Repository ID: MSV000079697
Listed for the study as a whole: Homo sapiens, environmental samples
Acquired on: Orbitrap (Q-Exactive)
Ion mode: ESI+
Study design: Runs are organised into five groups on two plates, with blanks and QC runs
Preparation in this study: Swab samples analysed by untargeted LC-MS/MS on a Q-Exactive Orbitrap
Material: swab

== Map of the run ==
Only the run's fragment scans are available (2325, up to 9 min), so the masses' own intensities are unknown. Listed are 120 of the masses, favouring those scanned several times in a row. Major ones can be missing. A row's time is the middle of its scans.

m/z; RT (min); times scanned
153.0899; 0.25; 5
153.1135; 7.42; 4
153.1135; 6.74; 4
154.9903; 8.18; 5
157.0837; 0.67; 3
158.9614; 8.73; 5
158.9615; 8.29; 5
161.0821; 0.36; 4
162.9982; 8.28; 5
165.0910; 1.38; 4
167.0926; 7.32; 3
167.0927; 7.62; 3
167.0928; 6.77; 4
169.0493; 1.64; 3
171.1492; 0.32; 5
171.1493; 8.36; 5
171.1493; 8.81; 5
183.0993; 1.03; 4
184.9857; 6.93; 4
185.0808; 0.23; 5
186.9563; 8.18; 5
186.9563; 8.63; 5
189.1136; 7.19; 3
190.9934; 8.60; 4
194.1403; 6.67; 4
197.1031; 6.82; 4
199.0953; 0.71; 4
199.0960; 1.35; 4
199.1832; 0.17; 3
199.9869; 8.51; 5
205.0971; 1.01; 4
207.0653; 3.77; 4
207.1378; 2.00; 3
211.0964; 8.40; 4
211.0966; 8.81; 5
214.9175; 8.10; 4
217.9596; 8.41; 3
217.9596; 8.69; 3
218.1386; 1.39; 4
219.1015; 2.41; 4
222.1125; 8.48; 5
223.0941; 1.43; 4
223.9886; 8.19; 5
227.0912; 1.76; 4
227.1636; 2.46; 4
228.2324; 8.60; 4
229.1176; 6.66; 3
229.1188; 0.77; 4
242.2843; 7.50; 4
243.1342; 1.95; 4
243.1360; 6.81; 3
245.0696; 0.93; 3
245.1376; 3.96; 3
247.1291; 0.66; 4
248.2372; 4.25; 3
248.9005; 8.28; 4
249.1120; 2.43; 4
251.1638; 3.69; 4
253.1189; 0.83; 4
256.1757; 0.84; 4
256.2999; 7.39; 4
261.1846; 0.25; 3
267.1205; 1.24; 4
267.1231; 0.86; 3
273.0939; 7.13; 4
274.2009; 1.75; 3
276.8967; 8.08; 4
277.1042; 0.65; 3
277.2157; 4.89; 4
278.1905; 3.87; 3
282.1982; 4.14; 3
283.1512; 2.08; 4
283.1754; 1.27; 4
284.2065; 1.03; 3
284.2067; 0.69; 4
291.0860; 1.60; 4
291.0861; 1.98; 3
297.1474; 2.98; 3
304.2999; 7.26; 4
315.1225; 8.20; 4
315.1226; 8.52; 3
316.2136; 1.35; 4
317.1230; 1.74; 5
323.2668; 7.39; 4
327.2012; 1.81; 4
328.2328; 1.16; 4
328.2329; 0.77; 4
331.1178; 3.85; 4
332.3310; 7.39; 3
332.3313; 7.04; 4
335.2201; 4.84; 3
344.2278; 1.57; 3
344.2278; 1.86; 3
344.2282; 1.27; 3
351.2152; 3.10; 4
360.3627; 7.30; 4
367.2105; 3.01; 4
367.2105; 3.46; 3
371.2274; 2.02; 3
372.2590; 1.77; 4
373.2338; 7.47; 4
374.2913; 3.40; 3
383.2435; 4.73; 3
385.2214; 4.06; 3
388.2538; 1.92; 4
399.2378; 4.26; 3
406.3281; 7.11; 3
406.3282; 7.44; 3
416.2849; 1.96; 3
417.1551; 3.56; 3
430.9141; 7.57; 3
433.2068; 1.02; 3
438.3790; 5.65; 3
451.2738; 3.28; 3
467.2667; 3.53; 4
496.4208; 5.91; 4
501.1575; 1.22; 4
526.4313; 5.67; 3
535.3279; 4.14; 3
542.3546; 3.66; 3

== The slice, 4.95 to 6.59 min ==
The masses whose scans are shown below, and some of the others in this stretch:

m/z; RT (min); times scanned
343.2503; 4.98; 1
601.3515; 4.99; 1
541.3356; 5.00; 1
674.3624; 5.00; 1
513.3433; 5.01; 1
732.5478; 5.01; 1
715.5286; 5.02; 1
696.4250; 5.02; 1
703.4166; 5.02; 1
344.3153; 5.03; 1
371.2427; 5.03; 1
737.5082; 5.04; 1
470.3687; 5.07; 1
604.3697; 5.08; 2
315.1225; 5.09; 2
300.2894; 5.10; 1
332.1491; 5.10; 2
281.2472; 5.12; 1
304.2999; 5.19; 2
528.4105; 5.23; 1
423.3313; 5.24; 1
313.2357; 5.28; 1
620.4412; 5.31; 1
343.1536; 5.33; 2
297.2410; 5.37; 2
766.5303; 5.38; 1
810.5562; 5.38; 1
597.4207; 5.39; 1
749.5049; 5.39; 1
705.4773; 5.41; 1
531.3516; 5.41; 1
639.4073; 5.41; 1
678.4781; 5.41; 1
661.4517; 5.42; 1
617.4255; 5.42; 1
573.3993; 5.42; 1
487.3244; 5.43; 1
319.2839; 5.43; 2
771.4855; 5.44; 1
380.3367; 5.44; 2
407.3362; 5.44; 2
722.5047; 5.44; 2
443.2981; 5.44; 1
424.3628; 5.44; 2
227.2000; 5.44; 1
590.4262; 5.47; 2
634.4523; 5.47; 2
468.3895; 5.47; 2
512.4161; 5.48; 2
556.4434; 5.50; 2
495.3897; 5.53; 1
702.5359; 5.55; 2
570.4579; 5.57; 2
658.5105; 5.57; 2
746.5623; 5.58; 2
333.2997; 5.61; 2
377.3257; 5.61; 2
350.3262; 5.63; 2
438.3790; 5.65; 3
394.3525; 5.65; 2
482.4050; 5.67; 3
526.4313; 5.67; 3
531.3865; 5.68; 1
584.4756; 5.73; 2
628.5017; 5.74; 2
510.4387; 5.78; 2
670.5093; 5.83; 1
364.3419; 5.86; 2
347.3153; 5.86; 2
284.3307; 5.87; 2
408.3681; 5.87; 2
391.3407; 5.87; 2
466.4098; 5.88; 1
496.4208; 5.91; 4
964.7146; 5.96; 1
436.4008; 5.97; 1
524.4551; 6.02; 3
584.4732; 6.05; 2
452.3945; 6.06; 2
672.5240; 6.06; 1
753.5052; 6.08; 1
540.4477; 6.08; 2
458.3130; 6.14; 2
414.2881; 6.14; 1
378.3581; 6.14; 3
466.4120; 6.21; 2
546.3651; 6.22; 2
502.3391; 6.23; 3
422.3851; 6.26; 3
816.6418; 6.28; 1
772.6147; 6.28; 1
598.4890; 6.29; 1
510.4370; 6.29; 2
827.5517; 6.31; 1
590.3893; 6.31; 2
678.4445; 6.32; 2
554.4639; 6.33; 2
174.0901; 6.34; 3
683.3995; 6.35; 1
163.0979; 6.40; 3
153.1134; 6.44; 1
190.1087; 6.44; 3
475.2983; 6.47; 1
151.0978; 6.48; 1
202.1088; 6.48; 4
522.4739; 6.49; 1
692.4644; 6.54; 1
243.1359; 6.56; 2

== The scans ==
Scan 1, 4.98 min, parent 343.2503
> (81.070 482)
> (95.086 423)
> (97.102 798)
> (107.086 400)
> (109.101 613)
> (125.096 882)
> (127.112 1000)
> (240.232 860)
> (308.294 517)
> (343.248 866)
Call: Small ions: 127.112 C8H15O+, 125.096 C8H13O+, 109.101 C8H13+, 107.086 C8H11+, 97.102 C7H13+, 95.086 C7H11+, 81.070 C6H9+. No confident formula. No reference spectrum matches.

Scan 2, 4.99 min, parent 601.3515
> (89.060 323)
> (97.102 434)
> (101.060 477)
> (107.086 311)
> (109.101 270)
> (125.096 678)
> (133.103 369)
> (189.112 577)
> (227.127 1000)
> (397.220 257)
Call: Tentative composition C38H49O6+. This ion alone may not settle the call. Estimated probability 0.66.
Assigned peaks: 97.102 = C7H13+ | 101.060 = C5H9O2+ | 107.086 = C8H11+ | 109.101 = C8H13+ | 125.096 = C8H13O+ | 189.112 = C9H17O4+ | 227.127 = C12H19O4+

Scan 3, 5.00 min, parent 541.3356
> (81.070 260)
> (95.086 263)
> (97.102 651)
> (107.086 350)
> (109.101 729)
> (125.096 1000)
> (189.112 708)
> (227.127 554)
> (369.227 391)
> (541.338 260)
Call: Small ions: 125.096 C8H13O+, 109.101 C8H13+, 107.086 C8H11+, 97.102 C7H13+, 95.086 C7H11+, 81.070 C6H9+. Candidate ion formulas, none certain: C29H49O9+ 0.46. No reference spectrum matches.

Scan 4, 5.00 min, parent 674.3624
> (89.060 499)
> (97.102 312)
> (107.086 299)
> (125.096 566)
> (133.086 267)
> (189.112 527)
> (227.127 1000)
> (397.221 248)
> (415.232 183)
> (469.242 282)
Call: Small ions: 133.086 C6H13O3+, 125.096 C8H13O+, 107.086 C8H11+, 97.102 C7H13+, 89.060 C4H9O2+. No confident formula. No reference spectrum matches.

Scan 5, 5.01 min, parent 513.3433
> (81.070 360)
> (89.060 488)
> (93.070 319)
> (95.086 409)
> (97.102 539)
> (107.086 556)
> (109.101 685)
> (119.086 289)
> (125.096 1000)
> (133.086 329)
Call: Small ions: 133.086 C6H13O3+, 125.096 C8H13O+, 119.086 C9H11+, 109.101 C8H13+, 107.086 C8H11+, 97.102 C7H13+, 95.086 C7H11+, 93.070 C7H9+, 89.060 C4H9O2+, 81.070 C6H9+. No confident formula. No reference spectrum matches.

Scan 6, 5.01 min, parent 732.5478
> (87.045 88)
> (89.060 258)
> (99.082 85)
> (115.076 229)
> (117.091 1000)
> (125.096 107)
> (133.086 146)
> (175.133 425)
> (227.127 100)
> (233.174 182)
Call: [M+NH4]+ of C36H74O13; best candidate, uncertain: PPG (12), CC(O)COC(C)COC(C)COC(C)COC(C)COC(C)COC(C)COC(C)COC(C)COC(C)COC(C)COC(C)CO. Estimated probability 0.69. Likely class: Organooxygen compounds.
Assigned peaks: 87.045 = C4H7O2+ | 89.060 = C4H9O2+ | 115.076 = C6H11O2+ | 117.091 = C6H13O2+ | 125.096 = C8H13O+ | 133.086 = C6H13O3+ | 175.133 = C9H19O3+ | 227.127 = C12H19O4+ | 233.174 = C12H25O4+
Chance of each structure for C36H74O13 [M+NH4]+: PPG (12), CC(O)COC(C)COC(C)COC(C)COC(C)COC(C)COC(C)COC(C)COC(C)COC(C)COC(C)COC(C)CO 0.69 | OCCCOCCCOCCCOCCCOCCCOCCCOCCCOCCCOCCCOCCCOCCCOCCCO 0.05 | something else 0.26

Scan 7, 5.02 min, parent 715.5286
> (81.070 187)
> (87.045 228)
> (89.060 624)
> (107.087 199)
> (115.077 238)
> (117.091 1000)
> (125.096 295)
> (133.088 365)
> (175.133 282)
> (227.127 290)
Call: Small ions: 125.096 C8H13O+, 117.091 C6H13O2+, 89.060 C4H9O2+, 87.045 C4H7O2+, 81.070 C6H9+. No confident formula. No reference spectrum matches.

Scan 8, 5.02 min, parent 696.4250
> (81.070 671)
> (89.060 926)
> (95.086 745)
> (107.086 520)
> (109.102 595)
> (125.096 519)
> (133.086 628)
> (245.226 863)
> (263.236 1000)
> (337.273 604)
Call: Small ions: 133.086 C6H13O3+, 125.096 C8H13O+, 109.102 C8H13+, 107.086 C8H11+, 95.086 C7H11+, 89.060 C4H9O2+, 81.070 C6H9+. No confident formula. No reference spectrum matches.

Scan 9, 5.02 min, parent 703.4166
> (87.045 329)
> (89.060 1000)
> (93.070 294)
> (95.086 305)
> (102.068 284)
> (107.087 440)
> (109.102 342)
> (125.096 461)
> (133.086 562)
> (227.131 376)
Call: Small ions: 133.086 C6H13O3+, 125.096 C8H13O+, 109.102 C8H13+, 95.086 C7H11+, 93.070 C7H9+, 89.060 C4H9O2+, 87.045 C4H7O2+. Candidate ion formulas, none certain: C38H59N2O10+ 0.14. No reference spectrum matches.

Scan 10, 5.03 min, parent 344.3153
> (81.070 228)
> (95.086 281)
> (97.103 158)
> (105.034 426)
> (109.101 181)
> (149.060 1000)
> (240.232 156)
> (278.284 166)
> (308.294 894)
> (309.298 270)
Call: C20H42NO3+; most likely C20H41NO3 as [M+H]+. No structure assigned. Estimated probability 0.84.
Assigned peaks: 81.070 = C6H9+ | 95.086 = C7H11+ | 109.101 = C8H13+ | 240.232 = C15H30NO+ (C5H12O2 lost) | 278.284 = C19H36N+ | 308.294 = C20H38NO+ (2 H2O lost)

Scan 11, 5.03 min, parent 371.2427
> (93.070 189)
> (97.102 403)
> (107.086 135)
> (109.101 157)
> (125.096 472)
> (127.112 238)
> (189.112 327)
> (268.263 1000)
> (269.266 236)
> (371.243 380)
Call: C20H35O6+; most likely C20H34O6 as [M+H]+. No structure assigned. Estimated probability 0.81.
Assigned peaks: 93.070 = C7H9+ | 97.102 = C7H13+ | 107.086 = C8H11+ | 109.101 = C8H13+ | 125.096 = C8H13O+ | 127.112 = C8H15O+ | 189.112 = C9H17O4+ (C11H18O2 lost) | 371.243 = C20H35O6+ (precursor)

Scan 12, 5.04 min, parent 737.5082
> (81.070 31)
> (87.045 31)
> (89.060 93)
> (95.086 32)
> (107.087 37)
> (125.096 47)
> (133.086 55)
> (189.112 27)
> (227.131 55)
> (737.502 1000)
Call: Small ions: 133.086 C6H13O3+, 125.096 C8H13O+, 95.086 C7H11+, 89.060 C4H9O2+, 81.070 C6H9+. No confident formula. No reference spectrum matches.

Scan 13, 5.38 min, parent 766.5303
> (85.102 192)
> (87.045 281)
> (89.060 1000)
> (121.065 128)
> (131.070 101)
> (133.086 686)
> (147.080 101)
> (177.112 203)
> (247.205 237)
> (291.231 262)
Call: [M+NH4]+ of C39H72O13; a weak lead is CCCCCCCCCc1ccc(OCCOCCOCCOCCOCCOCCOCCOCCOCCOCCOCCOCCO)cc1 or something close to it. Estimated probability 0.52.
Assigned peaks: 85.102 = C6H13+ | 87.045 = C4H7O2+ | 89.060 = C4H9O2+ | 121.065 = C8H9O+ | 131.070 = C6H11O3+ | 133.086 = C6H13O3+ | 147.080 = C10H11O+ | 177.112 = C8H17O4+ | 247.205 = C17H27O+ | 291.231 = C19H31O2+
Chance of each structure for C39H72O13 [M+NH4]+: CCCCCCCCCc1ccc(OCCOCCOCCOCCOCCOCCOCCOCCOCCOCCOCCOCCO)cc1 0.33 | CCCCCCC(C)(C)c1ccc(OCCOCCOCCOCCOCCOCCOCCOCCOCCOCCOCCOCCO)cc1 0.04 | something else 0.63

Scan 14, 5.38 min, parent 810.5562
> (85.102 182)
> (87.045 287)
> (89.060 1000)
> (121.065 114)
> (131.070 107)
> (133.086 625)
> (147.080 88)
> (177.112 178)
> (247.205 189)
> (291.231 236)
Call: [M+NH4]+ of C41H76O14; a weak lead is CCCCCCCCCc1ccc(OCCOCCOCCOCCOCCOCCOCCOCCOCCOCCOCCOCCOCCO)cc1 or something close to it. Estimated probability 0.52. Likely class: Phenol ethers.
Assigned peaks: 85.102 = C6H13+ | 87.045 = C4H7O2+ | 89.060 = C4H9O2+ | 121.065 = C8H9O+ | 131.070 = C6H11O3+ | 133.086 = C6H13O3+ | 147.080 = C10H11O+ | 177.112 = C8H17O4+ | 247.205 = C17H27O+ | 291.231 = C19H31O2+
Chance of each structure for C41H76O14 [M+NH4]+: CCCCCCCCCc1ccc(OCCOCCOCCOCCOCCOCCOCCOCCOCCOCCOCCOCCOCCO)cc1 0.23 | CCCCCCC(C)(C)c1ccc(OCCOCCOCCOCCOCCOCCOCCOCCOCCOCCOCCOCCOCCO)cc1 0.05 | CCC(C)CCC(CC)c1ccc(OCCOCCOCCOCCOCCOCCOCCOCCOCCOCCOCCOCCOCCO)cc1 0.05 | CCCCCC(C)(CC)c1ccc(OCCOCCOCCOCCOCCOCCOCCOCCOCCOCCOCCOCCOCCO)cc1 0.03 | something else 0.64

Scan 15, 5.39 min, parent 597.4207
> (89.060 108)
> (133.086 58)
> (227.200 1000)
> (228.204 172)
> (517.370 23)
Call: [M+H]+ of C30H60O11; probably CCCCCCCCCCCC(=O)OCCOCCOCCOCCOCCOCCOCCOCCOCCO or a near isomer. Estimated probability 0.70. Likely class: Fatty Acyls.
Assigned peaks: 89.060 = C4H9O2+ | 133.086 = C6H13O3+ | 227.200 = C14H27O2+

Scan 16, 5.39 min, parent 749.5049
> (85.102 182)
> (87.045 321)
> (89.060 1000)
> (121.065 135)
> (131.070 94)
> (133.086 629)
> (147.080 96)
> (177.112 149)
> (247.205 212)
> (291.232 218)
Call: Elutes with scan 13, and together they fit one molecule, C39H72O13, as [M+NH4]+ there and [M+H]+ here. [M+H]+ of C39H72O13; a weak lead is CCCCCCCCCc1ccc(OCCOCCOCCOCCOCCOCCOCCOCCOCCOCCOCCOCCO)cc1 or something close to it. Estimated probability 0.52.
Assigned peaks: 85.102 = C6H13+ | 87.045 = C4H7O2+ | 89.060 = C4H9O2+ | 121.065 = C8H9O+ | 131.070 = C6H11O3+ | 133.086 = C6H13O3+ | 147.080 = C10H11O+ | 177.112 = C8H17O4+ | 247.205 = C17H27O+ | 291.232 = C19H31O2+
Chance of each structure for C39H72O13 [M+H]+: CCCCCCCCCc1ccc(OCCOCCOCCOCCOCCOCCOCCOCCOCCOCCOCCOCCO)cc1 0.38 | something else 0.62

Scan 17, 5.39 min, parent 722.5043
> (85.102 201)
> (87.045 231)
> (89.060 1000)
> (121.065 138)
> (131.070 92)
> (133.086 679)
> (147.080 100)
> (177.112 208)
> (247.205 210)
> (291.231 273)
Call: [M+NH4]+ of C37H68O12; a weak lead is CCCCCCCCCc1ccc(OCCOCCOCCOCCOCCOCCOCCOCCOCCOCCOCCO)cc1 or something close to it. Estimated probability 0.52.
Assigned peaks: 85.102 = C6H13+ | 87.045 = C4H7O2+ | 89.060 = C4H9O2+ | 121.065 = C8H9O+ | 131.070 = C6H11O3+ | 133.086 = C6H13O3+ | 147.080 = C10H11O+ | 177.112 = C8H17O4+ | 247.205 = C17H27O+ | 291.231 = C19H31O2+
Chance of each structure for C37H68O12 [M+NH4]+: CCCCCCCCCc1ccc(OCCOCCOCCOCCOCCOCCOCCOCCOCCOCCOCCO)cc1 0.37 | CCCCCCC(C)(C)c1ccc(OCCOCCOCCOCCOCCOCCOCCOCCOCCOCCOCCO)cc1 0.11 | CCC(C)CCC(CC)c1ccc(OCCOCCOCCOCCOCCOCCOCCOCCOCCOCCOCCO)cc1 0.06 | something else 0.46

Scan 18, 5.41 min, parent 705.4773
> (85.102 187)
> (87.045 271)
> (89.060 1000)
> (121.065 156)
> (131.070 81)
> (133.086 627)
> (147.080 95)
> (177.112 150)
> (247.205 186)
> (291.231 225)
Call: Elutes with scan 17, and the two masses fit one molecule, C37H68O12, as [M+NH4]+ there and [M+H]+ here. [M+H]+ of C37H68O12; a weak lead is CCCCCCCCCc1ccc(OCCOCCOCCOCCOCCOCCOCCOCCOCCOCCOCCO)cc1 or something close to it. Estimated probability 0.52. Likely class: Phenol ethers.
Assigned peaks: 85.102 = C6H13+ | 87.045 = C4H7O2+ | 89.060 = C4H9O2+ | 121.065 = C8H9O+ | 131.070 = C6H11O3+ | 133.086 = C6H13O3+ | 147.080 = C10H11O+ | 177.112 = C8H17O4+ | 247.205 = C17H27O+ | 291.231 = C19H31O2+
Chance of each structure for C37H68O12 [M+H]+: CCCCCCCCCc1ccc(OCCOCCOCCOCCOCCOCCOCCOCCOCCOCCOCCO)cc1 0.38 | CCCCCCC(C)(C)c1ccc(OCCOCCOCCOCCOCCOCCOCCOCCOCCOCCOCCO)cc1 0.04 | CCC(C)CCC(CC)c1ccc(OCCOCCOCCOCCOCCOCCOCCOCCOCCOCCOCCO)cc1 0.03 | something else 0.55

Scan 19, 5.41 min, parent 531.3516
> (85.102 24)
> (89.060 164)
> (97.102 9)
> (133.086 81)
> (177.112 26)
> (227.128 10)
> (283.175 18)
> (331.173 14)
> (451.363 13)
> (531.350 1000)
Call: Tentative composition C28H51O9+.
Assigned peaks: 85.102 = C6H13+ | 89.060 = C4H9O2+ | 97.102 = C7H13+ | 133.086 = C6H13O3+ | 177.112 = C8H17O4+ | 227.128 = C12H19O4+ | 283.175 = C12H27O7+ | 531.350 = C28H51O9+ (precursor)

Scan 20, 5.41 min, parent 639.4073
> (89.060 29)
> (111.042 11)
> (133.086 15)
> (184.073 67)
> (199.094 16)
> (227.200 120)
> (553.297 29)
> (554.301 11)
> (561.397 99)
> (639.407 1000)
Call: Small ions: 133.086 C6H13O3+, 89.060 C4H9O2+. Candidate ion formulas, none certain: C33H60NaO10+ 0.28. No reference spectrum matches.

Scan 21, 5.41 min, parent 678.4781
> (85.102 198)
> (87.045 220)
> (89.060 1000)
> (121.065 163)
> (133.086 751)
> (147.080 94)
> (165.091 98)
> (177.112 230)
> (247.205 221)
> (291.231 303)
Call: [M+NH4]+ of C35H64O11; a weak lead is CCCCCCCCCc1ccc(OCCOCCOCCOCCOCCOCCOCCOCCOCCOCCO)cc1 or something close to it. Estimated probability 0.52. Likely class: Phenol ethers.
Assigned peaks: 85.102 = C6H13+ | 87.045 = C4H7O2+ | 89.060 = C4H9O2+ | 121.065 = C8H9O+ | 133.086 = C6H13O3+ | 147.080 = C10H11O+ | 165.091 = C10H13O2+ | 177.112 = C8H17O4+ | 247.205 = C17H27O+ | 291.231 = C19H31O2+
Chance of each structure for C35H64O11 [M+NH4]+: CCCCCCCCCc1ccc(OCCOCCOCCOCCOCCOCCOCCOCCOCCOCCO)cc1 0.18 | CCCCCCC(C)(C)c1ccc(OCCOCCOCCOCCOCCOCCOCCOCCOCCOCCO)cc1 0.14 | CC(C)CC(C)CC(C)c1ccc(OCCOCCOCCOCCOCCOCCOCCOCCOCCOCCO)cc1 0.06 | something else 0.62

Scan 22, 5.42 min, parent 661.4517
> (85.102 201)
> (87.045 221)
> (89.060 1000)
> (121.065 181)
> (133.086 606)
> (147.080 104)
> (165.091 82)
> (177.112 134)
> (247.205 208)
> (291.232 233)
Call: Elutes with scan 21, and together they fit one molecule, C35H64O11, as [M+NH4]+ there and [M+H]+ here. [M+H]+ of C35H64O11; a weak lead is CCCCCCCCCc1ccc(OCCOCCOCCOCCOCCOCCOCCOCCOCCOCCO)cc1 or something close to it. Estimated probability 0.52. Likely class: Phenol ethers.
Assigned peaks: 85.102 = C6H13+ | 87.045 = C4H7O2+ | 89.060 = C4H9O2+ | 121.065 = C8H9O+ | 133.086 = C6H13O3+ | 147.080 = C10H11O+ | 165.091 = C10H13O2+ | 177.112 = C8H17O4+ | 247.205 = C17H27O+ | 291.232 = C19H31O2+
Chance of each structure for C35H64O11 [M+H]+: CCCCCCCCCc1ccc(OCCOCCOCCOCCOCCOCCOCCOCCOCCOCCO)cc1 0.28 | CC(C)C(C)CC(C)(C)c1ccc(OCCOCCOCCOCCOCCOCCOCCOCCOCCOCCO)cc1 0.07 | CCCCCCC(C)(C)c1ccc(OCCOCCOCCOCCOCCOCCOCCOCCOCCOCCO)cc1 0.03 | CCC(C)CCC(CC)c1ccc(OCCOCCOCCOCCOCCOCCOCCOCCOCCOCCO)cc1 0.03 | CC(C)CCCCCCc1ccc(OCCOCCOCCOCCOCCOCCOCCOCCOCCOCCO)cc1 0.03 | something else 0.56

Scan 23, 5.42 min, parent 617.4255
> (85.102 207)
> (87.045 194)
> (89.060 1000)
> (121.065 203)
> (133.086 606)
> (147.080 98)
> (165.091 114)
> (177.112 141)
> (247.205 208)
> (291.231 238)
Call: [M+H]+ of C33H60O10: Nonoxynol-9, CCCCCCCCCc1ccc(OCCOCCOCCOCCOCCOCCOCCOCCOCCO)cc1, or an isomer much like it. Estimated probability 0.91.
Assigned peaks: 85.102 = C6H13+ | 87.045 = C4H7O2+ | 89.060 = C4H9O2+ | 121.065 = C8H9O+ | 133.086 = C6H13O3+ | 147.080 = C10H11O+ | 165.091 = C10H13O2+ | 177.112 = C8H17O4+ | 247.205 = C17H27O+ | 291.231 = C19H31O2+
Chance of each structure for C33H60O10 [M+H]+: Nonoxynol-9, CCCCCCCCCc1ccc(OCCOCCOCCOCCOCCOCCOCCOCCOCCO)cc1 0.38 | CCC(C)CC(C)(CC)c1ccc(OCCOCCOCCOCCOCCOCCOCCOCCOCCO)cc1 0.13 | CCC(C)CCC(CC)c1ccc(OCCOCCOCCOCCOCCOCCOCCOCCOCCO)cc1 0.09 | CCCCCCC(C)(C)c1ccc(OCCOCCOCCOCCOCCOCCOCCOCCOCCO)cc1 0.06 | something else 0.34

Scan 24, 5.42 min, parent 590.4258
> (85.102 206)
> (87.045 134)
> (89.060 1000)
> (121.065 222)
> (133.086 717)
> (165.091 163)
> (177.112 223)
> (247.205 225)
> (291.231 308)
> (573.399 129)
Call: [M+NH4]+ of C31H56O9; a weak lead is CCCCCCCCCc1ccc(OCCOCCOCCOCCOCCOCCOCCOCCO)cc1 or something close to it. Estimated probability 0.52. Likely class: Phenol ethers.
Assigned peaks: 85.102 = C6H13+ | 87.045 = C4H7O2+ | 121.065 = C8H9O+ | 165.091 = C10H13O2+ | 247.205 = C17H27O+ | 291.231 = C19H31O2+ | 573.399 = C31H57O9+ (NH3 lost)
Chance of each structure for C31H56O9 [M+NH4]+: CCCCCCCCCc1ccc(OCCOCCOCCOCCOCCOCCOCCOCCO)cc1 0.30 | CCCCCCC(C)(C)c1ccc(OCCOCCOCCOCCOCCOCCOCCOCCO)cc1 0.20 | something else 0.50

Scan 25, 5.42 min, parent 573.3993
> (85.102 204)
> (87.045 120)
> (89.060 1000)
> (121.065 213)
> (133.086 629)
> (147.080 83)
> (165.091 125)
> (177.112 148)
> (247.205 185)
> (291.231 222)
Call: Comes out with scan 24, and the two masses fit one molecule, C31H56O9, as [M+NH4]+ there and [M+H]+ here. [M+H]+ of C31H56O9; a weak lead is CCCCCCCCCc1ccc(OCCOCCOCCOCCOCCOCCOCCOCCO)cc1 or something close to it. Estimated probability 0.52. Likely class: Phenol ethers.
Assigned peaks: 85.102 = C6H13+ | 87.045 = C4H7O2+ | 121.065 = C8H9O+ | 147.080 = C10H11O+ | 165.091 = C10H13O2+ | 247.205 = C17H27O+ | 291.231 = C19H31O2+
Chance of each structure for C31H56O9 [M+H]+: CCCCCCCCCc1ccc(OCCOCCOCCOCCOCCOCCOCCOCCO)cc1 0.25 | CCCCCCC(C)(C)c1ccc(OCCOCCOCCOCCOCCOCCOCCOCCO)cc1 0.06 | CCC(C)CCC(CC)c1ccc(OCCOCCOCCOCCOCCOCCOCCOCCO)cc1 0.03 | something else 0.66

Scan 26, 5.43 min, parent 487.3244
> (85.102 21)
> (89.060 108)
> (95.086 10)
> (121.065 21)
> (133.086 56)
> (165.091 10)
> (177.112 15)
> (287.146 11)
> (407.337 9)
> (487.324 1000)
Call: C24H48NaO8+; most likely C24H48O8 as [M+Na]+. No structure assigned. This ion alone may not settle the call. Estimated probability 0.88.
Assigned peaks: 85.102 = C6H13+ | 89.060 = C4H9O2+ | 95.086 = C7H11+ | 121.065 = C8H9O+ | 133.086 = C6H13O3+ | 165.091 = C10H13O2+ | 177.112 = C8H17O4+ | 287.146 = C12H24NaO6+ | 407.337 = C22H47O6+ (C2HNaO2 lost) | 487.324 = C24H48NaO8+ (precursor)

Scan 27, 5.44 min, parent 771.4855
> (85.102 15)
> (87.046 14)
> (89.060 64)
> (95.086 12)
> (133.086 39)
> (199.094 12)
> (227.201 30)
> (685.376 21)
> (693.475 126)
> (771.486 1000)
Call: Comes out with scan 13, and together they fit one molecule, C39H72O13, as [M+NH4]+ there and [M+Na]+ here. That would make the ion C39H72NaO13+.
Assigned peaks: 85.102 = C6H13+ | 89.060 = C4H9O2+ | 95.086 = C7H11+ | 133.086 = C6H13O3+ | 199.094 = C8H16NaO4+ | 227.201 = C14H27O2+ | 685.376 = C33H58NaO13+ (C6H14 lost) | 771.486 = C39H72NaO13+ (precursor)

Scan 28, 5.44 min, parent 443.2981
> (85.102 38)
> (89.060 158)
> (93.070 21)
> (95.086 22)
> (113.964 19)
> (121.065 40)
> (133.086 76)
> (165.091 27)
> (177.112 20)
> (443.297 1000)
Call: C22H44NaO7+; most likely C22H44O7 as [M+Na]+. No structure assigned. This ion alone may not settle the call. Estimated probability 0.84.
Assigned peaks: 85.102 = C6H13+ | 89.060 = C4H9O2+ | 93.070 = C7H9+ | 95.086 = C7H11+ | 121.065 = C8H9O+ | 133.086 = C6H13O3+ | 165.091 = C10H13O2+ | 177.112 = C8H17O4+ | 443.297 = C22H44NaO7+ (precursor)

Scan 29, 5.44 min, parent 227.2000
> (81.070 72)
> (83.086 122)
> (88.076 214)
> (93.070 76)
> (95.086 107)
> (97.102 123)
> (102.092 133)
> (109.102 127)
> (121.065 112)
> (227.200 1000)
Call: C14H27O2+; most likely C14H26O2 as [M+H]+. No structure assigned. Estimated probability 0.92.
Assigned peaks: 81.070 = C6H9+ (C8H18O2 lost) | 83.086 = C6H11+ (C8H16O2 lost) | 93.070 = C7H9+ | 95.086 = C7H11+ (C7H16O2 lost) | 97.102 = C7H13+ (C7H14O2 lost) | 109.102 = C8H13+ (C6H14O2 lost) | 227.200 = C14H27O2+ (precursor)

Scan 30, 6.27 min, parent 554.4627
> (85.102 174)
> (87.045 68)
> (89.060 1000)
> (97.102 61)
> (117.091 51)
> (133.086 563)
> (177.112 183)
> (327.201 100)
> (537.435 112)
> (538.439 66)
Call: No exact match. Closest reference: Polidocanol, CCCCCCCCCCCCOCCOCCOCCOCCOCCOCCOCCOCCOCCO ([M+NH4]+ 600.4681), shifted by -46.0055 (-CH2O2). 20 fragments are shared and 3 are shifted. That gives C29H60O8 ([M+NH4]+). The formula is firmer than the structure.
Assigned peaks: 85.102 = C6H13+ | 87.045 = C4H7O2+ | 97.102 = C7H13+ | 117.091 = C6H13O2+ | 327.201 = C14H31O8+ | 537.435 = C29H61O8+ (NH3 lost)

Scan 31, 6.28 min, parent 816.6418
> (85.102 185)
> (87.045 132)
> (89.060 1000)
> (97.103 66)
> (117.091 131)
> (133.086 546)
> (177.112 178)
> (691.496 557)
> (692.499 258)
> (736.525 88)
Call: C42H90NO13+; most likely C42H86O13 as [M+NH4]+. No structure assigned. Estimated probability 0.93. Likely class: Organooxygen compounds.
Assigned peaks: 85.102 = C6H13+ | 87.045 = C4H7O2+ | 89.060 = C4H9O2+ | 117.091 = C6H13O2+ | 133.086 = C6H13O3+ | 177.112 = C8H17O4+

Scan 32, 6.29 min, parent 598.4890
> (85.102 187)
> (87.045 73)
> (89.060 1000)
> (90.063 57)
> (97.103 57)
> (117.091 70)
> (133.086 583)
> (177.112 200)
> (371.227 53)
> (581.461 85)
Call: Composition C31H68NO9+; not identified further. Estimated probability 1.00. Likely class: Organooxygen compounds.
Assigned peaks: 85.102 = C6H13+ | 87.045 = C4H7O2+ | 117.091 = C6H13O2+ | 371.227 = C16H35O9+ | 581.461 = C31H65O9+ (NH3 lost)

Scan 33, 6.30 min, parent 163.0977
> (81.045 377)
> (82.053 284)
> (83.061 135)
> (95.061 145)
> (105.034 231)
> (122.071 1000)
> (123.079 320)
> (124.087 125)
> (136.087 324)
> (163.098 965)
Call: Composition C8H11N4+; not identified further. Estimated probability 1.00.
Assigned peaks: 81.045 = C4H5N2+ (C4H6N2 lost) | 83.061 = C4H7N2+ (C4H4N2 lost) | 95.061 = C5H7N2+ (C3H4N2 lost) | 122.071 = C6H8N3+ (C2H3N lost) | 123.079 = C6H9N3+• | 124.087 = C6H10N3+ (C2HN lost) | 136.087 = C7H10N3+ (HCN lost) | 163.098 = C8H11N4+ (precursor)

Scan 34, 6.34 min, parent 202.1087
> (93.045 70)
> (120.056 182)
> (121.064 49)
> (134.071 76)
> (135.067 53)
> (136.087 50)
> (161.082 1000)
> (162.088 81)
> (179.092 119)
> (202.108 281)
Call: Composition C10H12N5+; not identified further. Estimated probability 0.99.
Assigned peaks: 93.045 = C5H5N2+ (C5H7N3 lost) | 120.056 = C6H6N3+ (C4H6N2 lost) | 134.071 = C7H8N3+ (C3H4N2 lost) | 135.067 = C6H7N4+ (C4H5N lost) | 136.087 = C7H10N3+ (C3H2N2 lost) | 161.082 = C8H9N4+ (C2H3N lost) | 202.108 = C10H12N5+ (precursor)

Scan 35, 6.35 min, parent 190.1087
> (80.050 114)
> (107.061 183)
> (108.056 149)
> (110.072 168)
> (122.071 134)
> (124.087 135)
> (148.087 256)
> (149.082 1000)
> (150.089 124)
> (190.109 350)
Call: Composition C9H12N5+; not identified further. Estimated probability 0.97.
Assigned peaks: 80.050 = C5H6N+ (C4H6N4 lost) | 107.061 = C6H7N2+ (C3H5N3 lost) | 108.056 = C5H6N3+ (C4H6N2 lost) | 110.072 = C5H8N3+ (C4H4N2 lost) | 122.071 = C6H8N3+ (C3H4N2 lost) | 124.087 = C6H10N3+ (C3H2N2 lost) | 148.087 = C8H10N3+ (CH2N2 lost) | 149.082 = C7H9N4+ (C2H3N lost) | 190.109 = C9H12N5+ (precursor)

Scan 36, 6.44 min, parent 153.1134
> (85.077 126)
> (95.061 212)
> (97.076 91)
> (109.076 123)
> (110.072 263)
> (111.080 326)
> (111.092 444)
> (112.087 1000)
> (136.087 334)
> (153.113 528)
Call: Composition C7H13N4+; not identified further. Estimated probability 1.00.
Assigned peaks: 85.077 = C4H9N2+ (C3H4N2 lost) | 95.061 = C5H7N2+ (C2H6N2 lost) | 97.076 = C5H9N2+ (C2H4N2 lost) | 109.076 = C6H9N2+ (CH4N2 lost) | 110.072 = C5H8N3+ (C2H5N lost) | 111.092 = C6H11N2+ (CH2N2 lost) | 112.087 = C5H10N3+ (C2H3N lost) | 136.087 = C7H10N3+ (NH3 lost) | 153.113 = C7H13N4+ (precursor)

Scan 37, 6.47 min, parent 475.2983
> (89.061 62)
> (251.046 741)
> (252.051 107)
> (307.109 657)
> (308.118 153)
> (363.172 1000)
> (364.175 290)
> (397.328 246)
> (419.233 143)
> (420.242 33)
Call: C28H44O4P+; most likely C28H43O4P as [M+H]+. No structure assigned. Estimated probability 0.90. Likely class: Organic phosphoric acids and derivatives.
Assigned peaks: 251.046 = C12H12O4P+ | 307.109 = C16H20O4P+ (C12H24 lost) | 308.118 = C16H21O4P+• | 363.172 = C20H28O4P+ (C8H16 lost) | 419.233 = C24H36O4P+ (C4H8 lost)

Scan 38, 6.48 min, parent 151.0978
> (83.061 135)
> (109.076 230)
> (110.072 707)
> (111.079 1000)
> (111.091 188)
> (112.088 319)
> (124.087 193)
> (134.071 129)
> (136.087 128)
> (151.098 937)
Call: Composition C7H11N4+; not identified further. Estimated probability 0.99.
Assigned peaks: 83.061 = C4H7N2+ (C3H4N2 lost) | 109.076 = C6H9N2+ (CH2N2 lost) | 110.072 = C5H8N3+ (C2H3N lost) | 111.091 = C6H11N2+ (CN2 lost) | 112.088 = C5H10N3+ (C2HN lost) | 124.087 = C6H10N3+ (HCN lost) | 134.071 = C7H8N3+ (NH3 lost) | 151.098 = C7H11N4+ (precursor)

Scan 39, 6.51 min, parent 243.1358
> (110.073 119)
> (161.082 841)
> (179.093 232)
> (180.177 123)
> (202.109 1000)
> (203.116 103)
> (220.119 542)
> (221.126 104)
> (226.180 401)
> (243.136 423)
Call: Composition C12H15N6+; not identified further. This ion alone may not settle the call. Estimated probability 0.97.
Assigned peaks: 161.082 = C8H9N4+ (C4H6N2 lost) | 202.109 = C10H12N5+ (C2H3N lost) | 203.116 = C10H13N5+• | 243.136 = C12H15N6+ (precursor)

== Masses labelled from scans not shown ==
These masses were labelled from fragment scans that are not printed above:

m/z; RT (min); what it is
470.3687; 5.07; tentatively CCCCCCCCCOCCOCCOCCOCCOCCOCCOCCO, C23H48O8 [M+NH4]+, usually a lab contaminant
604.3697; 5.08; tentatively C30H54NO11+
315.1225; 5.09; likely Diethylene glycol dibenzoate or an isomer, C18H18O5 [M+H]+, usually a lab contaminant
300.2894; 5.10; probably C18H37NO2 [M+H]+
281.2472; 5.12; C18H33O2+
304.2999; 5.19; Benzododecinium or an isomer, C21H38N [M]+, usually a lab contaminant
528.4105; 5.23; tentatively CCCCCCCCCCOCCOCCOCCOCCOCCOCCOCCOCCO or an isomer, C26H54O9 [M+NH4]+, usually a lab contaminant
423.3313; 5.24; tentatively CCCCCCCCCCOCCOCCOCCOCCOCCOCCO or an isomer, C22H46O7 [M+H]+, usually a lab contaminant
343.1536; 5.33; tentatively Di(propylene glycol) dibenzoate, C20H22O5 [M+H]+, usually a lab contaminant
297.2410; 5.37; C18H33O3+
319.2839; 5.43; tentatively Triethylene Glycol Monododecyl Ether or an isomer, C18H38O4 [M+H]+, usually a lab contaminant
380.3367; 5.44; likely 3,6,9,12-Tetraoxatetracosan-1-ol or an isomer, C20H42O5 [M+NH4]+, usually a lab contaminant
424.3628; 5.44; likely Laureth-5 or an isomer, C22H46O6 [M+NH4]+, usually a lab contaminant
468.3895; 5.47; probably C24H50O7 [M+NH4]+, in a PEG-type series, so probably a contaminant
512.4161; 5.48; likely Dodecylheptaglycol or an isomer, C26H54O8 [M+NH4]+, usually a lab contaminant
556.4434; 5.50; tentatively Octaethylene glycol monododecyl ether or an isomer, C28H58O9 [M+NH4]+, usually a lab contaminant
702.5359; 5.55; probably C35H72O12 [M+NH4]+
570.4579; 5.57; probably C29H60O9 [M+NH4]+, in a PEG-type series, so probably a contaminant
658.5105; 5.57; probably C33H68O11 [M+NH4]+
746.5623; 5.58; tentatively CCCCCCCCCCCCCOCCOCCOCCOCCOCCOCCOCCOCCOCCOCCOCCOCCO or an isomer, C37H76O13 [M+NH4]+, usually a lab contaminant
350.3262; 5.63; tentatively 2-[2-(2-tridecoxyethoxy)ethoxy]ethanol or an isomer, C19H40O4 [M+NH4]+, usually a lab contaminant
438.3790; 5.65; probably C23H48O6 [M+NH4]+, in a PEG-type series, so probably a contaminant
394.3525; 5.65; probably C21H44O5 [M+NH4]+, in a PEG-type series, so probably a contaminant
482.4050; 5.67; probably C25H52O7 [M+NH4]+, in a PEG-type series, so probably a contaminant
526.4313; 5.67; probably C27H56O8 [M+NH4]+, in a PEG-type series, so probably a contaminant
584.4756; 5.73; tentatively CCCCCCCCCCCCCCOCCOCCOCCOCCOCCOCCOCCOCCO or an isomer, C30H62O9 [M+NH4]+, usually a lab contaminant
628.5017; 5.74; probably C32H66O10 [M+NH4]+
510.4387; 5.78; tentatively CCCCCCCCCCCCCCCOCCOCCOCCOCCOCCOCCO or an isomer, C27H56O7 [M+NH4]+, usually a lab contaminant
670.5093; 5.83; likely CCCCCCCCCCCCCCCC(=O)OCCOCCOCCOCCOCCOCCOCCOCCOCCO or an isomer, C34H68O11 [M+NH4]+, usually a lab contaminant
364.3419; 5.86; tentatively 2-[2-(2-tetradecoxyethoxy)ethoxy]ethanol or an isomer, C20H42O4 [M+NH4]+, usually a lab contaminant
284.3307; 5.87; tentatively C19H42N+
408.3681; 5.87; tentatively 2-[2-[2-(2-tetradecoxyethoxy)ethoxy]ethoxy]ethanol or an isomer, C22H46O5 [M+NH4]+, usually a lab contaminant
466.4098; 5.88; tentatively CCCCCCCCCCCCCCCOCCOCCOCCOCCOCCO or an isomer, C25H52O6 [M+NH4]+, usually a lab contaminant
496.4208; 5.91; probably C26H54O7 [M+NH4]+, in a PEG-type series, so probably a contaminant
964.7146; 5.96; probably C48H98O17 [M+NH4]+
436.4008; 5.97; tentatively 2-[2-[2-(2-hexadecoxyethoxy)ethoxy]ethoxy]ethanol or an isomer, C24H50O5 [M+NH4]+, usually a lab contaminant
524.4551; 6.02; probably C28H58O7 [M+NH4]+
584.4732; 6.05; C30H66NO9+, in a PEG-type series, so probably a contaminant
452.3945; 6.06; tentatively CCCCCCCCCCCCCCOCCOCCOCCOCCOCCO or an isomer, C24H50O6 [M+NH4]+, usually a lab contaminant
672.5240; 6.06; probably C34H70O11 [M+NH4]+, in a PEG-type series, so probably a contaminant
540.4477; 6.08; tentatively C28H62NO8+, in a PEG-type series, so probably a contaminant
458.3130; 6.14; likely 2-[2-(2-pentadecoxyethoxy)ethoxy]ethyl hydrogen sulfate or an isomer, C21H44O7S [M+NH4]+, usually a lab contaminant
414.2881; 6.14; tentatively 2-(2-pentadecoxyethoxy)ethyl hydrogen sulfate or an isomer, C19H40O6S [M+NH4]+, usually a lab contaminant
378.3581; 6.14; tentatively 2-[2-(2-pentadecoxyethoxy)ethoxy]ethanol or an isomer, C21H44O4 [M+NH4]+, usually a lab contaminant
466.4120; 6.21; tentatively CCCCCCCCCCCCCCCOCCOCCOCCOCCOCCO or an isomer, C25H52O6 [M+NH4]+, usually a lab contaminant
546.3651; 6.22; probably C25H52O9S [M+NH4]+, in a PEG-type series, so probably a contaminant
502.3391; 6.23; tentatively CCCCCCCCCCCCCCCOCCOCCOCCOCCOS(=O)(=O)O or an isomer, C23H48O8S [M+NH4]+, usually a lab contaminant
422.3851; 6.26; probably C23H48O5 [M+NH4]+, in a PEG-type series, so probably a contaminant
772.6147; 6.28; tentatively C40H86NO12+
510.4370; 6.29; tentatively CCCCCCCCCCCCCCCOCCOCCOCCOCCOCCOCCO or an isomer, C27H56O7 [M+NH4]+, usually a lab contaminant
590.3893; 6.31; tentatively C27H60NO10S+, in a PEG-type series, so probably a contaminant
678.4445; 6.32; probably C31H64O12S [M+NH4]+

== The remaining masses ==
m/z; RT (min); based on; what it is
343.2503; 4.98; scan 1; not assigned
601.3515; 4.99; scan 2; tentatively C38H49O6+
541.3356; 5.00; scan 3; not assigned
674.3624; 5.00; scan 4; not assigned
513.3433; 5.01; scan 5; not assigned
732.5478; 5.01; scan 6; tentatively PPG (12), C36H74O13 [M+NH4]+, usually a lab contaminant
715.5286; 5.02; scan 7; not assigned
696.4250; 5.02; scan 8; not assigned
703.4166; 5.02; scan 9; not assigned
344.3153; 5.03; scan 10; probably C20H41NO3 [M+H]+
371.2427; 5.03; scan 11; probably C20H34O6 [M+H]+
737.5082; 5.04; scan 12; not assigned
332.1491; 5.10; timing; probably [M+NH4]+ of the molecule that gives 315.1225 (likely Diethylene glycol dibenzoate or an isomer), usually a lab contaminant
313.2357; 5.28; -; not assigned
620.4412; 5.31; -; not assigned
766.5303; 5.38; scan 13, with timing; probably [M+NH4]+ of the molecule that gives 749.5049 (C39H72O13), usually a lab contaminant
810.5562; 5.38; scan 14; tentatively CCCCCCCCCc1ccc(OCCOCCOCCOCCOCCOCCOCCOCCOCCOCCOCCOCCOCCO)cc1 or an isomer, C41H76O14 [M+NH4]+, usually a lab contaminant
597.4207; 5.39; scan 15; likely CCCCCCCCCCCC(=O)OCCOCCOCCOCCOCCOCCOCCOCCOCCO or an isomer, C30H60O11 [M+H]+, usually a lab contaminant
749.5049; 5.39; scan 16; tentatively CCCCCCCCCc1ccc(OCCOCCOCCOCCOCCOCCOCCOCCOCCOCCOCCOCCO)cc1 or an isomer, C39H72O13 [M+H]+, usually a lab contaminant
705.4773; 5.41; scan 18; tentatively CCCCCCCCCc1ccc(OCCOCCOCCOCCOCCOCCOCCOCCOCCOCCOCCO)cc1 or an isomer, C37H68O12 [M+H]+, usually a lab contaminant
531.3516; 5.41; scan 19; tentatively C28H51O9+
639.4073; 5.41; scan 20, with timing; probably [M+Na]+ of the molecule that gives 617.4255 (Nonoxynol-9 or an isomer), usually a lab contaminant
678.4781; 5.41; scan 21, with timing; probably [M+NH4]+ of the molecule that gives 661.4517 (C35H64O11), usually a lab contaminant
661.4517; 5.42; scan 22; tentatively CCCCCCCCCc1ccc(OCCOCCOCCOCCOCCOCCOCCOCCOCCOCCO)cc1 or an isomer, C35H64O11 [M+H]+, usually a lab contaminant
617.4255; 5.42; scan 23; Nonoxynol-9 or an isomer, C33H60O10 [M+H]+, usually a lab contaminant
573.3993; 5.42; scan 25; tentatively CCCCCCCCCc1ccc(OCCOCCOCCOCCOCCOCCOCCOCCO)cc1 or an isomer, C31H56O9 [M+H]+, usually a lab contaminant
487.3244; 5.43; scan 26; probably C24H48O8 [M+Na]+
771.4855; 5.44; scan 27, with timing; probably [M+Na]+ of the molecule that gives 749.5049 (C39H72O13), usually a lab contaminant
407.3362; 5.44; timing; probably [M+H]+ of the molecule that gives 424.3628 (likely Laureth-5 or an isomer), usually a lab contaminant
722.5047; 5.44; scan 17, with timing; probably [M+NH4]+ of the molecule that gives 705.4773 (C37H68O12), usually a lab contaminant
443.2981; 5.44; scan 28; probably C22H44O7 [M+Na]+
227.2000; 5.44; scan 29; probably C14H26O2 [M+H]+
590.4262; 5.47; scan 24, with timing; probably [M+NH4]+ of the molecule that gives 573.3993 (tentatively CCCCCCCCCc1ccc(OCCOCCOCCOCCOCCOCCOCCOCCO)cc1 or an isomer), usually a lab contaminant
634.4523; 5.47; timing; probably [M+NH4]+ of the molecule that gives 617.4255 (Nonoxynol-9 or an isomer), usually a lab contaminant
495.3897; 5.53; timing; probably [M+H]+ of the molecule that gives 512.4161 (likely Dodecylheptaglycol or an isomer), usually a lab contaminant
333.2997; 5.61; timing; probably [M+H]+ of the molecule that gives 350.3262 (tentatively 2-[2-(2-tridecoxyethoxy)ethoxy]ethanol or an isomer), usually a lab contaminant
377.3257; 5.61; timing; probably [M+H]+ of the molecule that gives 394.3525 (C21H44O5), in a PEG-type series, so probably a contaminant
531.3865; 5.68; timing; probably [M+Na]+ of the molecule that gives 526.4313 (C27H56O8), in a PEG-type series, so probably a contaminant
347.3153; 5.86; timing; probably [M+H]+ of the molecule that gives 364.3419 (tentatively 2-[2-(2-tetradecoxyethoxy)ethoxy]ethanol or an isomer), usually a lab contaminant
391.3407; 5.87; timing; probably [M+H]+ of the molecule that gives 408.3681 (C22H46O5), usually a lab contaminant
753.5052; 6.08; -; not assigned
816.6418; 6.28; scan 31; probably C42H86O13 [M+NH4]+
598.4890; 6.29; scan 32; C31H68NO9+, in a PEG-type series, so probably a contaminant
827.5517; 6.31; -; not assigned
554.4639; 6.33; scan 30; probably C29H60O8 [M+NH4]+, in a PEG-type series, so probably a contaminant
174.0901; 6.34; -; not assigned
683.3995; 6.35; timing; probably [M+Na]+ of the molecule that gives 678.4445 (C31H64O12S)
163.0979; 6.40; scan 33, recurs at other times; C8H11N4+ (perhaps background, or a peak's tail)
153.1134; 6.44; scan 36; C7H13N4+
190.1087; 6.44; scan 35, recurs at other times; C9H12N5+ (perhaps background, or a peak's tail)
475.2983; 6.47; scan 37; probably C28H43O4P [M+H]+
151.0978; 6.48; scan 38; C7H11N4+
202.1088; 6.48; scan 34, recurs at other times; C10H12N5+ (perhaps background, or a peak's tail)
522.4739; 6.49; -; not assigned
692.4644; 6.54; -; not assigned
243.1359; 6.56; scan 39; probably C12H15N6+

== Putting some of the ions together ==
- At 5.09 min, 2 masses probably come from one molecule, likely Diethylene glycol dibenzoate or an isomer (C18H18O5), usually a lab contaminant: 315.1225 [M+H]+ and 332.1491 [M+NH4]+.
- At 5.39 min, 3 masses probably come from one molecule, tentatively CCCCCCCCCc1ccc(OCCOCCOCCOCCOCCOCCOCCOCCOCCOCCOCCOCCO)cc1 or an isomer (C39H72O13), usually a lab contaminant: 749.5049 [M+H]+, 771.4855 [M+Na]+ and 766.5303 [M+NH4]+.
- At 5.41 min, 2 masses probably come from one molecule, tentatively CCCCCCCCCc1ccc(OCCOCCOCCOCCOCCOCCOCCOCCOCCOCCOCCO)cc1 or an isomer (C37H68O12), usually a lab contaminant: 705.4773 [M+H]+ and 722.5047 [M+NH4]+.
- At 5.42 min, 2 masses probably come from one molecule, tentatively CCCCCCCCCc1ccc(OCCOCCOCCOCCOCCOCCOCCOCCOCCOCCO)cc1 or an isomer (C35H64O11), usually a lab contaminant: 661.4517 [M+H]+ and 678.4781 [M+NH4]+.
- At 5.42 min, 3 masses probably come from one molecule, Nonoxynol-9 or an isomer (C33H60O10), usually a lab contaminant: 617.4255 [M+H]+, 639.4073 [M+Na]+ and 634.4523 [M+NH4]+.
- At 5.42 min, 2 masses probably come from one molecule, tentatively CCCCCCCCCc1ccc(OCCOCCOCCOCCOCCOCCOCCOCCO)cc1 or an isomer (C31H56O9), usually a lab contaminant: 573.3993 [M+H]+ and 590.4262 [M+NH4]+.
- At 5.44 min, 2 masses probably come from one molecule, likely Laureth-5 or an isomer (C22H46O6), usually a lab contaminant: 424.3628 [M+NH4]+ and 407.3362 [M+H]+.
- At 5.48 min, 2 masses probably come from one molecule, likely Dodecylheptaglycol or an isomer (C26H54O8), usually a lab contaminant: 512.4161 [M+NH4]+ and 495.3897 [M+H]+.
- At 5.63 min, 2 masses probably come from one molecule, tentatively 2-[2-(2-tridecoxyethoxy)ethoxy]ethanol or an isomer (C19H40O4), usually a lab contaminant: 350.3262 [M+NH4]+ and 333.2997 [M+H]+.
- At 5.65 min, 2 masses probably come from one molecule, C21H44O5, in a PEG-type series, so probably a contaminant: 394.3525 [M+NH4]+ and 377.3257 [M+H]+.
- At 5.67 min, 2 masses probably come from one molecule, C27H56O8, in a PEG-type series, so probably a contaminant: 526.4313 [M+NH4]+ and 531.3865 [M+Na]+.
- At 5.86 min, 2 masses probably come from one molecule, tentatively 2-[2-(2-tetradecoxyethoxy)ethoxy]ethanol or an isomer (C20H42O4), usually a lab contaminant: 364.3419 [M+NH4]+ and 347.3153 [M+H]+.
- At 5.87 min, 2 masses probably come from one molecule, tentatively 2-[2-[2-(2-tetradecoxyethoxy)ethoxy]ethoxy]ethanol or an isomer (C22H46O5), usually a lab contaminant: 408.3681 [M+NH4]+ and 391.3407 [M+H]+.
- At 6.32 min, 2 masses probably come from one molecule, C31H64O12S: 678.4445 [M+NH4]+ and 683.3995 [M+Na]+.